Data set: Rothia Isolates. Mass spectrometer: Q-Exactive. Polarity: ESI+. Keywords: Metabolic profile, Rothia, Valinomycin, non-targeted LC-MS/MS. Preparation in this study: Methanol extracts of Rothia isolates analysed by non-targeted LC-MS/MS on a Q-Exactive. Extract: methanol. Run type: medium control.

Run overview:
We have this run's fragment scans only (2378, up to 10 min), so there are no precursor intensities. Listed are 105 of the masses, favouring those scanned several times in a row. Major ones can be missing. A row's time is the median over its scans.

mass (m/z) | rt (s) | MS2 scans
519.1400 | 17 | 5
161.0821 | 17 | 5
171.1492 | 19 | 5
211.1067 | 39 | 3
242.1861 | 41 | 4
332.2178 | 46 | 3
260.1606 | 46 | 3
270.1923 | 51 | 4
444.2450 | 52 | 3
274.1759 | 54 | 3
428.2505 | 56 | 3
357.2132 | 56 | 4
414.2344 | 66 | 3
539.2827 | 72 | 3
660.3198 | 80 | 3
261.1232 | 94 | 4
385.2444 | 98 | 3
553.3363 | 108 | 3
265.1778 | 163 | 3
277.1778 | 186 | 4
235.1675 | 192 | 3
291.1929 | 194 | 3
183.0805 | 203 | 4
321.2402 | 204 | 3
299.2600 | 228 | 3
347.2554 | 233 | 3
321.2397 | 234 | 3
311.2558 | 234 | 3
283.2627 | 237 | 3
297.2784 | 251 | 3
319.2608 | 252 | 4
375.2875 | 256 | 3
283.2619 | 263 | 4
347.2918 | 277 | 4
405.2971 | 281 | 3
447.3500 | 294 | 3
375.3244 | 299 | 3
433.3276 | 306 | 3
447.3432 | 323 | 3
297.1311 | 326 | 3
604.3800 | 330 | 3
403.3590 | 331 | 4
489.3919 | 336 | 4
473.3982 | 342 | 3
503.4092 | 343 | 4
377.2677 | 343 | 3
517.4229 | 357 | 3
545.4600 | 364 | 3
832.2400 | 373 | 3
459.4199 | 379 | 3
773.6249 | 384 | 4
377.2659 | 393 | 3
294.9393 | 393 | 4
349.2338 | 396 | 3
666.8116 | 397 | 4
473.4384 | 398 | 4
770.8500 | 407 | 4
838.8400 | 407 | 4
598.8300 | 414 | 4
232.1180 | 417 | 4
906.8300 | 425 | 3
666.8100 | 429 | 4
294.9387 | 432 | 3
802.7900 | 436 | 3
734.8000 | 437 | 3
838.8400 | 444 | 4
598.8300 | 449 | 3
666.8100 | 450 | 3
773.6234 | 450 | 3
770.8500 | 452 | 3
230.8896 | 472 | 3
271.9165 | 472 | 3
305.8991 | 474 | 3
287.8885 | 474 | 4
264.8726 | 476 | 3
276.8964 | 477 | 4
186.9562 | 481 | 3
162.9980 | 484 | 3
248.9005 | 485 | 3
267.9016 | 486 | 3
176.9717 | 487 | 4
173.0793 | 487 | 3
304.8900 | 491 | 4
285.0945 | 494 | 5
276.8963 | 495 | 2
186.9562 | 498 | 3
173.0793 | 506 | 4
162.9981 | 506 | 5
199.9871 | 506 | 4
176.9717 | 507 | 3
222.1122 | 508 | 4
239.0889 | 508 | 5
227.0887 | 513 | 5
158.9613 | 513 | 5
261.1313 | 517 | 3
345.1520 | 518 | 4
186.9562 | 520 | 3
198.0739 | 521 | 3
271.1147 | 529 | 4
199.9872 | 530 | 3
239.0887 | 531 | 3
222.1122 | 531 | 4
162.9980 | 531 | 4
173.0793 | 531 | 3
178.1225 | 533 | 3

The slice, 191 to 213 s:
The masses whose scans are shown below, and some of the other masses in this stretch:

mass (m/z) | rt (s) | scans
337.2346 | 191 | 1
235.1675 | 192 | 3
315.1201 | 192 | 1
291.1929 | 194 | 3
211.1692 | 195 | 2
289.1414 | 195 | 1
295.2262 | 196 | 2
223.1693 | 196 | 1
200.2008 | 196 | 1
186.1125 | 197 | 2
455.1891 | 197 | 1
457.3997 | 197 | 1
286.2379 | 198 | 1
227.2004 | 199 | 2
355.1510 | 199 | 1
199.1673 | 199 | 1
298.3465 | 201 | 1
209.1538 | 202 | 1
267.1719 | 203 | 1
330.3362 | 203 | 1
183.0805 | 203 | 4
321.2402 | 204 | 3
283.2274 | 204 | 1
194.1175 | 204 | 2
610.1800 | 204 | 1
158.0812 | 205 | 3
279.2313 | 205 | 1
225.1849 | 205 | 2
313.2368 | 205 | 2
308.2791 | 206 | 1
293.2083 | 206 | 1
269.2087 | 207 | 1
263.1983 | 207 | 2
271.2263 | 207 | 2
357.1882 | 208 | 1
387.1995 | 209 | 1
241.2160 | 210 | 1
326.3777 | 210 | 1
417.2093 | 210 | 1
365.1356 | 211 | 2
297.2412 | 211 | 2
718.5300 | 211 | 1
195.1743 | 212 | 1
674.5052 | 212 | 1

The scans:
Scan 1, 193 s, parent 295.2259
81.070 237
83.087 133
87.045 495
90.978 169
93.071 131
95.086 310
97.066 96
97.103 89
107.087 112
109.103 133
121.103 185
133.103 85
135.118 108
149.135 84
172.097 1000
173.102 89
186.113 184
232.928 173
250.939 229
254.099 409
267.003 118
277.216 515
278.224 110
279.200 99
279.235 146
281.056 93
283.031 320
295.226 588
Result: The ion is C18H31O3+. A better scan would help confirm this. Much of the strong signal is not assigned to this ion.

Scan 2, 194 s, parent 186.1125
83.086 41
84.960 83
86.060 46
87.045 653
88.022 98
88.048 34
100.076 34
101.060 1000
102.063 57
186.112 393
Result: The ion is C9H16NO3+. (p = 0.99).
Fragment ions:
- m/z 186.112 C9H16NO3+ precursor
- m/z 101.060 C5H9O2+
- m/z 87.045 C4H7O2+
- m/z 86.060 C4H8NO+
- m/z 83.086 C6H11+

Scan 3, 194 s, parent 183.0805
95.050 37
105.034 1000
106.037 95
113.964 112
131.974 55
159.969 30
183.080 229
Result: Benzophenone, O=C(c1ccccc1)c1ccccc1; C13H10O, [M+H]+. No standard was run. (p = 0.95).
Possible structures for C13H10O [M+H]+ (probability):
- 0.95 Benzophenone, O=C(c1ccccc1)c1ccccc1
- 0.05 none of these
Fragment ions:
- m/z 183.080 C13H11O+ precursor
- m/z 105.034 C7H5O+ benzoyl

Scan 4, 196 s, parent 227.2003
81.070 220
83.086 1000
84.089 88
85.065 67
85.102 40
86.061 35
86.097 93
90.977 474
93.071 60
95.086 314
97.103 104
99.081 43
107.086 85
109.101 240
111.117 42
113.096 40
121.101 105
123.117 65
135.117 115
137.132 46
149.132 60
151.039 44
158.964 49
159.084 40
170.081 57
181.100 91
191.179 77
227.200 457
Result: C14H27O2+; most likely C14H26O2 as [M+H]+. No structure assigned. (p = 0.95).
Fragment ions:
- m/z 227.200 C14H27O2+ precursor
- m/z 191.179 C14H23+
- m/z 149.132 C11H17+
- m/z 137.132 C10H17+
- m/z 123.117 C9H15+
- m/z 121.101 C9H13+
- m/z 111.117 C8H15+
- m/z 109.101 C8H13+
- m/z 107.086 C8H11+
- m/z 99.081 C6H11O+
- m/z 95.086 C7H11+
- m/z 85.065 C5H9O+
- m/z 83.086 C6H11+
- m/z 81.070 C6H9+

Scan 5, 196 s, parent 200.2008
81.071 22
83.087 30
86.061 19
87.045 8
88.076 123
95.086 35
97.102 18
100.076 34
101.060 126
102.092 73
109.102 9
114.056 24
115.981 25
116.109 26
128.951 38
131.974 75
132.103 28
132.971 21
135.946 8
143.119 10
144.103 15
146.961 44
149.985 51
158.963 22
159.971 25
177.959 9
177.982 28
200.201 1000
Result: C12H26NO+; most likely C12H25NO as [M+H]+. No structure assigned.

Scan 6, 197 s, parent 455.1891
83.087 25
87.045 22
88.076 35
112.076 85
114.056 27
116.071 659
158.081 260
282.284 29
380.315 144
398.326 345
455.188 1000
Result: By mass alone: 158.081 C7H12NO3+, 116.071 C5H10NO2+, 112.076 C6H10NO+, 88.076 C4H10NO+. No formula scored well. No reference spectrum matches.

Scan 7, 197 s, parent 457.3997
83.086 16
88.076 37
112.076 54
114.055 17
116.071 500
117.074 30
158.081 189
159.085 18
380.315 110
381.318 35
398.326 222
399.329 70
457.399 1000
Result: The ion is C26H53N2O4+. A better scan would help confirm this. (p = 0.90).
Fragment ions:
- m/z 457.399 C26H53N2O4+ precursor
- m/z 398.326 C23H44NO4+
- m/z 380.315 C23H42NO3+
- m/z 158.081 C7H12NO3+
- m/z 116.071 C5H10NO2+
- m/z 112.076 C6H10NO+
- m/z 88.076 C4H10NO+

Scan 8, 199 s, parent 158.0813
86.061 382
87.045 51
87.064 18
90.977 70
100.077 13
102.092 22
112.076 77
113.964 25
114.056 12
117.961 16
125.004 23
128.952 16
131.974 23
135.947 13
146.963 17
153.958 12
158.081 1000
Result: The ion is C7H12NO3+. A better scan would help confirm this. (p = 0.98).
Fragment ions:
- m/z 158.081 C7H12NO3+ precursor
- m/z 112.076 C6H10NO+
- m/z 102.092 C5H12NO+
- m/z 87.045 C4H7O2+
- m/z 86.061 C4H8NO+

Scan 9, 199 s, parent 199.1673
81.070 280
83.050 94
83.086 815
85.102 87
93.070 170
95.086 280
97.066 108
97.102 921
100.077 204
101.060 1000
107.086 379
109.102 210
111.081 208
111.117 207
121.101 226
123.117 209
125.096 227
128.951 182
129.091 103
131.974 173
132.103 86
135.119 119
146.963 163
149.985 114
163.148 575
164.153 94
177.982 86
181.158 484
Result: C12H23O2+; most likely C12H22O2 as [M+H]+. No structure assigned. (p = 0.79).
Fragment ions:
- m/z 181.158 C12H21O+
- m/z 163.148 C12H19+
- m/z 129.091 C7H13O2+
- m/z 125.096 C8H13O+
- m/z 123.117 C9H15+
- m/z 121.101 C9H13+
- m/z 111.117 C8H15+
- m/z 111.081 C7H11O+
- m/z 109.102 C8H13+
- m/z 107.086 C8H11+
- m/z 101.060 C5H9O2+
- m/z 97.102 C7H13+
- m/z 95.086 C7H11+
- m/z 93.070 C7H9+
- m/z 83.086 C6H11+
- m/z 83.050 C5H7O+
- m/z 81.070 C6H9+

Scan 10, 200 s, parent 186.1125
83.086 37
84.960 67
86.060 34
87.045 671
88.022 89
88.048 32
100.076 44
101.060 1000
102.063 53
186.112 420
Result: The ion is C9H16NO3+. (p = 0.99).
Fragment ions:
- m/z 186.112 C9H16NO3+ precursor
- m/z 101.060 C5H9O2+
- m/z 100.076 C5H10NO+
- m/z 87.045 C4H7O2+

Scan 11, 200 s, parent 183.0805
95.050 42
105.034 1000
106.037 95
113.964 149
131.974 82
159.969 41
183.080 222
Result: Benzophenone, O=C(c1ccccc1)c1ccccc1; C13H10O, [M+H]+. No standard was run. (p = 0.95).
Possible structures for C13H10O [M+H]+ (probability):
- 0.95 Benzophenone, O=C(c1ccccc1)c1ccccc1
- 0.05 none of these
Fragment ions:
- m/z 183.080 C13H11O+ precursor
- m/z 105.034 C7H5O+ benzoyl
- m/z 95.050 C6H7O+

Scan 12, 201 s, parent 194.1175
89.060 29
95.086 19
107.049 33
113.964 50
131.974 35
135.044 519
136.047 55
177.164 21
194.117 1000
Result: The ion is C11H16NO2+. (p = 1.00).
Possible structures for C11H16NO2 [M]+ (probability):
- 0.09 (4-carboxyphenyl)methyl-trimethylazanium, C[N+](C)(C)Cc1ccc(C(=O)O)cc1
- 0.05 C[N+](C)(C)CC(=O)c1ccc(O)cc1 (in silico)
- 0.86 none of these
Fragment ions:
- m/z 194.117 C11H16NO2+ precursor
- m/z 135.044 C8H7O2+
- m/z 107.049 C7H7O+

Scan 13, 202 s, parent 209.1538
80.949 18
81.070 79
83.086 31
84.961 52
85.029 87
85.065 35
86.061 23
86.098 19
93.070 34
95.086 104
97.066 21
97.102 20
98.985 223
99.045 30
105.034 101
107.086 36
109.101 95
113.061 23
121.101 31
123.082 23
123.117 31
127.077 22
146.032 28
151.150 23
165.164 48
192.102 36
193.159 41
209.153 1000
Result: Tentative composition C13H21O2+. The call may need more than this one scan. (p = 0.82).
Fragment ions:
- m/z 209.153 C13H21O2+ precursor
- m/z 165.164 C12H21+
- m/z 123.117 C9H15+
- m/z 121.101 C9H13+
- m/z 109.101 C8H13+
- m/z 107.086 C8H11+
- m/z 105.034 C7H5O+
- m/z 95.086 C7H11+
- m/z 93.070 C7H9+
- m/z 85.065 C5H9O+
- m/z 85.029 C4H5O2+
- m/z 83.086 C6H11+
- m/z 81.070 C6H9+

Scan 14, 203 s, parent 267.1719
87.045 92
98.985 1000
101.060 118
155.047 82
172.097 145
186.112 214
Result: Tentatively Tributyl phosphate, CCCCOP(=O)(OCCCC)OCCCC (C12H27O4P, [M+H]+). (p = 0.65). Likely class: Organic phosphoric acids and derivatives.
Possible structures for C12H27O4P [M+H]+ (probability):
- 0.65 Tributyl phosphate, CCCCOP(=O)(OCCCC)OCCCC
- 0.04 Triisobutyl phosphate, CC(C)COP(=O)(OCC(C)C)OCC(C)C
- 0.31 none of these
Fragment ions:
- m/z 155.047 C4H12O4P+
- m/z 98.985 H4O4P+

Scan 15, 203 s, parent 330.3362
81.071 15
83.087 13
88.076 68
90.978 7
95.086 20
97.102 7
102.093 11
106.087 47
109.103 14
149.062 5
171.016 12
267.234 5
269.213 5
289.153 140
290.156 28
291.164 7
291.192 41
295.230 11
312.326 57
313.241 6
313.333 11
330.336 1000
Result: The ion is C20H44NO2+.

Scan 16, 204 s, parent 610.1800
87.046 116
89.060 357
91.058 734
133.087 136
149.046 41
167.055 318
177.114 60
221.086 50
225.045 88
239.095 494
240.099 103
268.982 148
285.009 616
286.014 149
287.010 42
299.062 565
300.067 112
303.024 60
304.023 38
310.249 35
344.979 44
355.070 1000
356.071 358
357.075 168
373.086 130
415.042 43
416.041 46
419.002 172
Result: Reads as siloxane background ion. (p = 0.95)

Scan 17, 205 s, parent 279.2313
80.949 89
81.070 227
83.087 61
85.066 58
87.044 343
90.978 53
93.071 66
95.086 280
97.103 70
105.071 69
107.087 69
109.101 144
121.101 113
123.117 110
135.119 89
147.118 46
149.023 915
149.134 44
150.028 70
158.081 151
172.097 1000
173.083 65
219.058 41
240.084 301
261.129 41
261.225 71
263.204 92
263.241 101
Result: The ion is C18H31O2+. Much of the strong signal is not assigned to this ion.

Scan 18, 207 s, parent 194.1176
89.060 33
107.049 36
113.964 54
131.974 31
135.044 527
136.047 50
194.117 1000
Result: The ion is C11H16NO2+. (p = 0.99).
Fragment ions:
- m/z 194.117 C11H16NO2+ precursor
- m/z 135.044 C8H7O2+
- m/z 107.049 C7H7O+

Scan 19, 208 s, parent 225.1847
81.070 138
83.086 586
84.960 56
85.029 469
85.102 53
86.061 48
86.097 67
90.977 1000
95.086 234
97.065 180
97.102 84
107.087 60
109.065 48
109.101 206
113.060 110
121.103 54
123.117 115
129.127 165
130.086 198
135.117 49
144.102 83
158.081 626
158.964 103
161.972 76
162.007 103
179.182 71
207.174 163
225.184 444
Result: The ion is C14H25O2+. (p = 0.99).
Fragment ions:
- m/z 225.184 C14H25O2+ precursor
- m/z 207.174 C14H23O+
- m/z 135.117 C10H15+
- m/z 129.127 C8H17O+
- m/z 123.117 C9H15+
- m/z 113.060 C6H9O2+
- m/z 109.101 C8H13+
- m/z 109.065 C7H9O+
- m/z 97.102 C7H13+
- m/z 97.065 C6H9O+
- m/z 95.086 C7H11+
- m/z 85.102 C6H13+
- m/z 85.029 C4H5O2+
- m/z 83.086 C6H11+
- m/z 81.070 C6H9+

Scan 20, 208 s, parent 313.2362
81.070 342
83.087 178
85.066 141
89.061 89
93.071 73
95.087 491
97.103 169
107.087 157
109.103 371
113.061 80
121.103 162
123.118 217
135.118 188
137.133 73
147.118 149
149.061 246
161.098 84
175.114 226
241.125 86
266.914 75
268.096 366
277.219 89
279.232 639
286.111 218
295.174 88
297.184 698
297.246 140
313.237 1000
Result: The ion is C18H33O4+. A better scan would help confirm this.

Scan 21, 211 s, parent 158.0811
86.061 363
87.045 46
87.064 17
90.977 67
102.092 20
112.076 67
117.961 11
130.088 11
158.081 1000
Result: The ion is C7H12NO3+. (p = 1.00).
Fragment ions:
- m/z 158.081 C7H12NO3+ precursor
- m/z 112.076 C6H10NO+
- m/z 102.092 C5H12NO+
- m/z 87.045 C4H7O2+
- m/z 86.061 C4H8NO+

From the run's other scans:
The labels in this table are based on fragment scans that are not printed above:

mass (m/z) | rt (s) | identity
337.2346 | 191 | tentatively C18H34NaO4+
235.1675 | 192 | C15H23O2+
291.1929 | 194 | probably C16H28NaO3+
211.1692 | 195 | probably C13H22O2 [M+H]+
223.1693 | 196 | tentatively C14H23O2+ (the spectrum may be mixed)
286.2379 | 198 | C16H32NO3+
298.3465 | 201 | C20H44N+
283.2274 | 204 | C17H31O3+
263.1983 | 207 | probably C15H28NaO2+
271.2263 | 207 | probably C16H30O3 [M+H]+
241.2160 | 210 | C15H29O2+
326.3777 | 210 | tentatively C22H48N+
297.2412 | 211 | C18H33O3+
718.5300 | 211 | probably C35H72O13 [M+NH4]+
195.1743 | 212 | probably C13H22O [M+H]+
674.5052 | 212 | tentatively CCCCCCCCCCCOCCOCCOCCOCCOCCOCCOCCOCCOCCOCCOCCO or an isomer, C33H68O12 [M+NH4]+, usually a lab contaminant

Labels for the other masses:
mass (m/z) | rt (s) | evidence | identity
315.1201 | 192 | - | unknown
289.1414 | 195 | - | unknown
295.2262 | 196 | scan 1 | probably C18H31O3+ (the spectrum may be mixed)
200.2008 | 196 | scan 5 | probably C12H25NO [M+H]+
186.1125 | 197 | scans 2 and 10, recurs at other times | C9H16NO3+ (perhaps background, or a peak's tail)
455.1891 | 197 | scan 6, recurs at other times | unknown (perhaps background, or a peak's tail)
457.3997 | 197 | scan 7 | probably C26H53N2O4+
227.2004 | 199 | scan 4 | probably C14H26O2 [M+H]+
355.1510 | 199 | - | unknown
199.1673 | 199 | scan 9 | probably C12H22O2 [M+H]+
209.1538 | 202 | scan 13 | tentatively C13H21O2+
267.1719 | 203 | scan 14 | tentatively Tributyl phosphate, C12H27O4P [M+H]+, usually a lab contaminant
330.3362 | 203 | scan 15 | probably C20H44NO2+
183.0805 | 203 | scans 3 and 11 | Benzophenone, C13H10O [M+H]+, usually a lab contaminant
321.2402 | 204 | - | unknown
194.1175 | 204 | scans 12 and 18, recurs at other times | C11H16NO2+ (perhaps background, or a peak's tail)
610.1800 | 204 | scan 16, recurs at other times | probably a siloxane background ion (perhaps background, or a peak's tail)
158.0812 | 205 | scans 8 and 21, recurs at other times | probably C7H12NO3+ (perhaps background, or a peak's tail)
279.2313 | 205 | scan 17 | probably C18H31O2+ (the spectrum may be mixed)
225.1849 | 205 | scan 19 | C14H25O2+
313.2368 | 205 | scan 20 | probably C18H33O4+
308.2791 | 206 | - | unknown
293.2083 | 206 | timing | probably [M+Na]+ of the molecule that gives 271.2263 (C16H30O3)
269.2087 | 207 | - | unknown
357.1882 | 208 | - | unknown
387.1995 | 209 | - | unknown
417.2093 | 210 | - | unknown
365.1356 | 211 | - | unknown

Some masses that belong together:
- At 207 s, 2 masses probably come from one molecule, C16H30O3: 271.2263 [M+H]+ and 293.2083 [M+Na]+.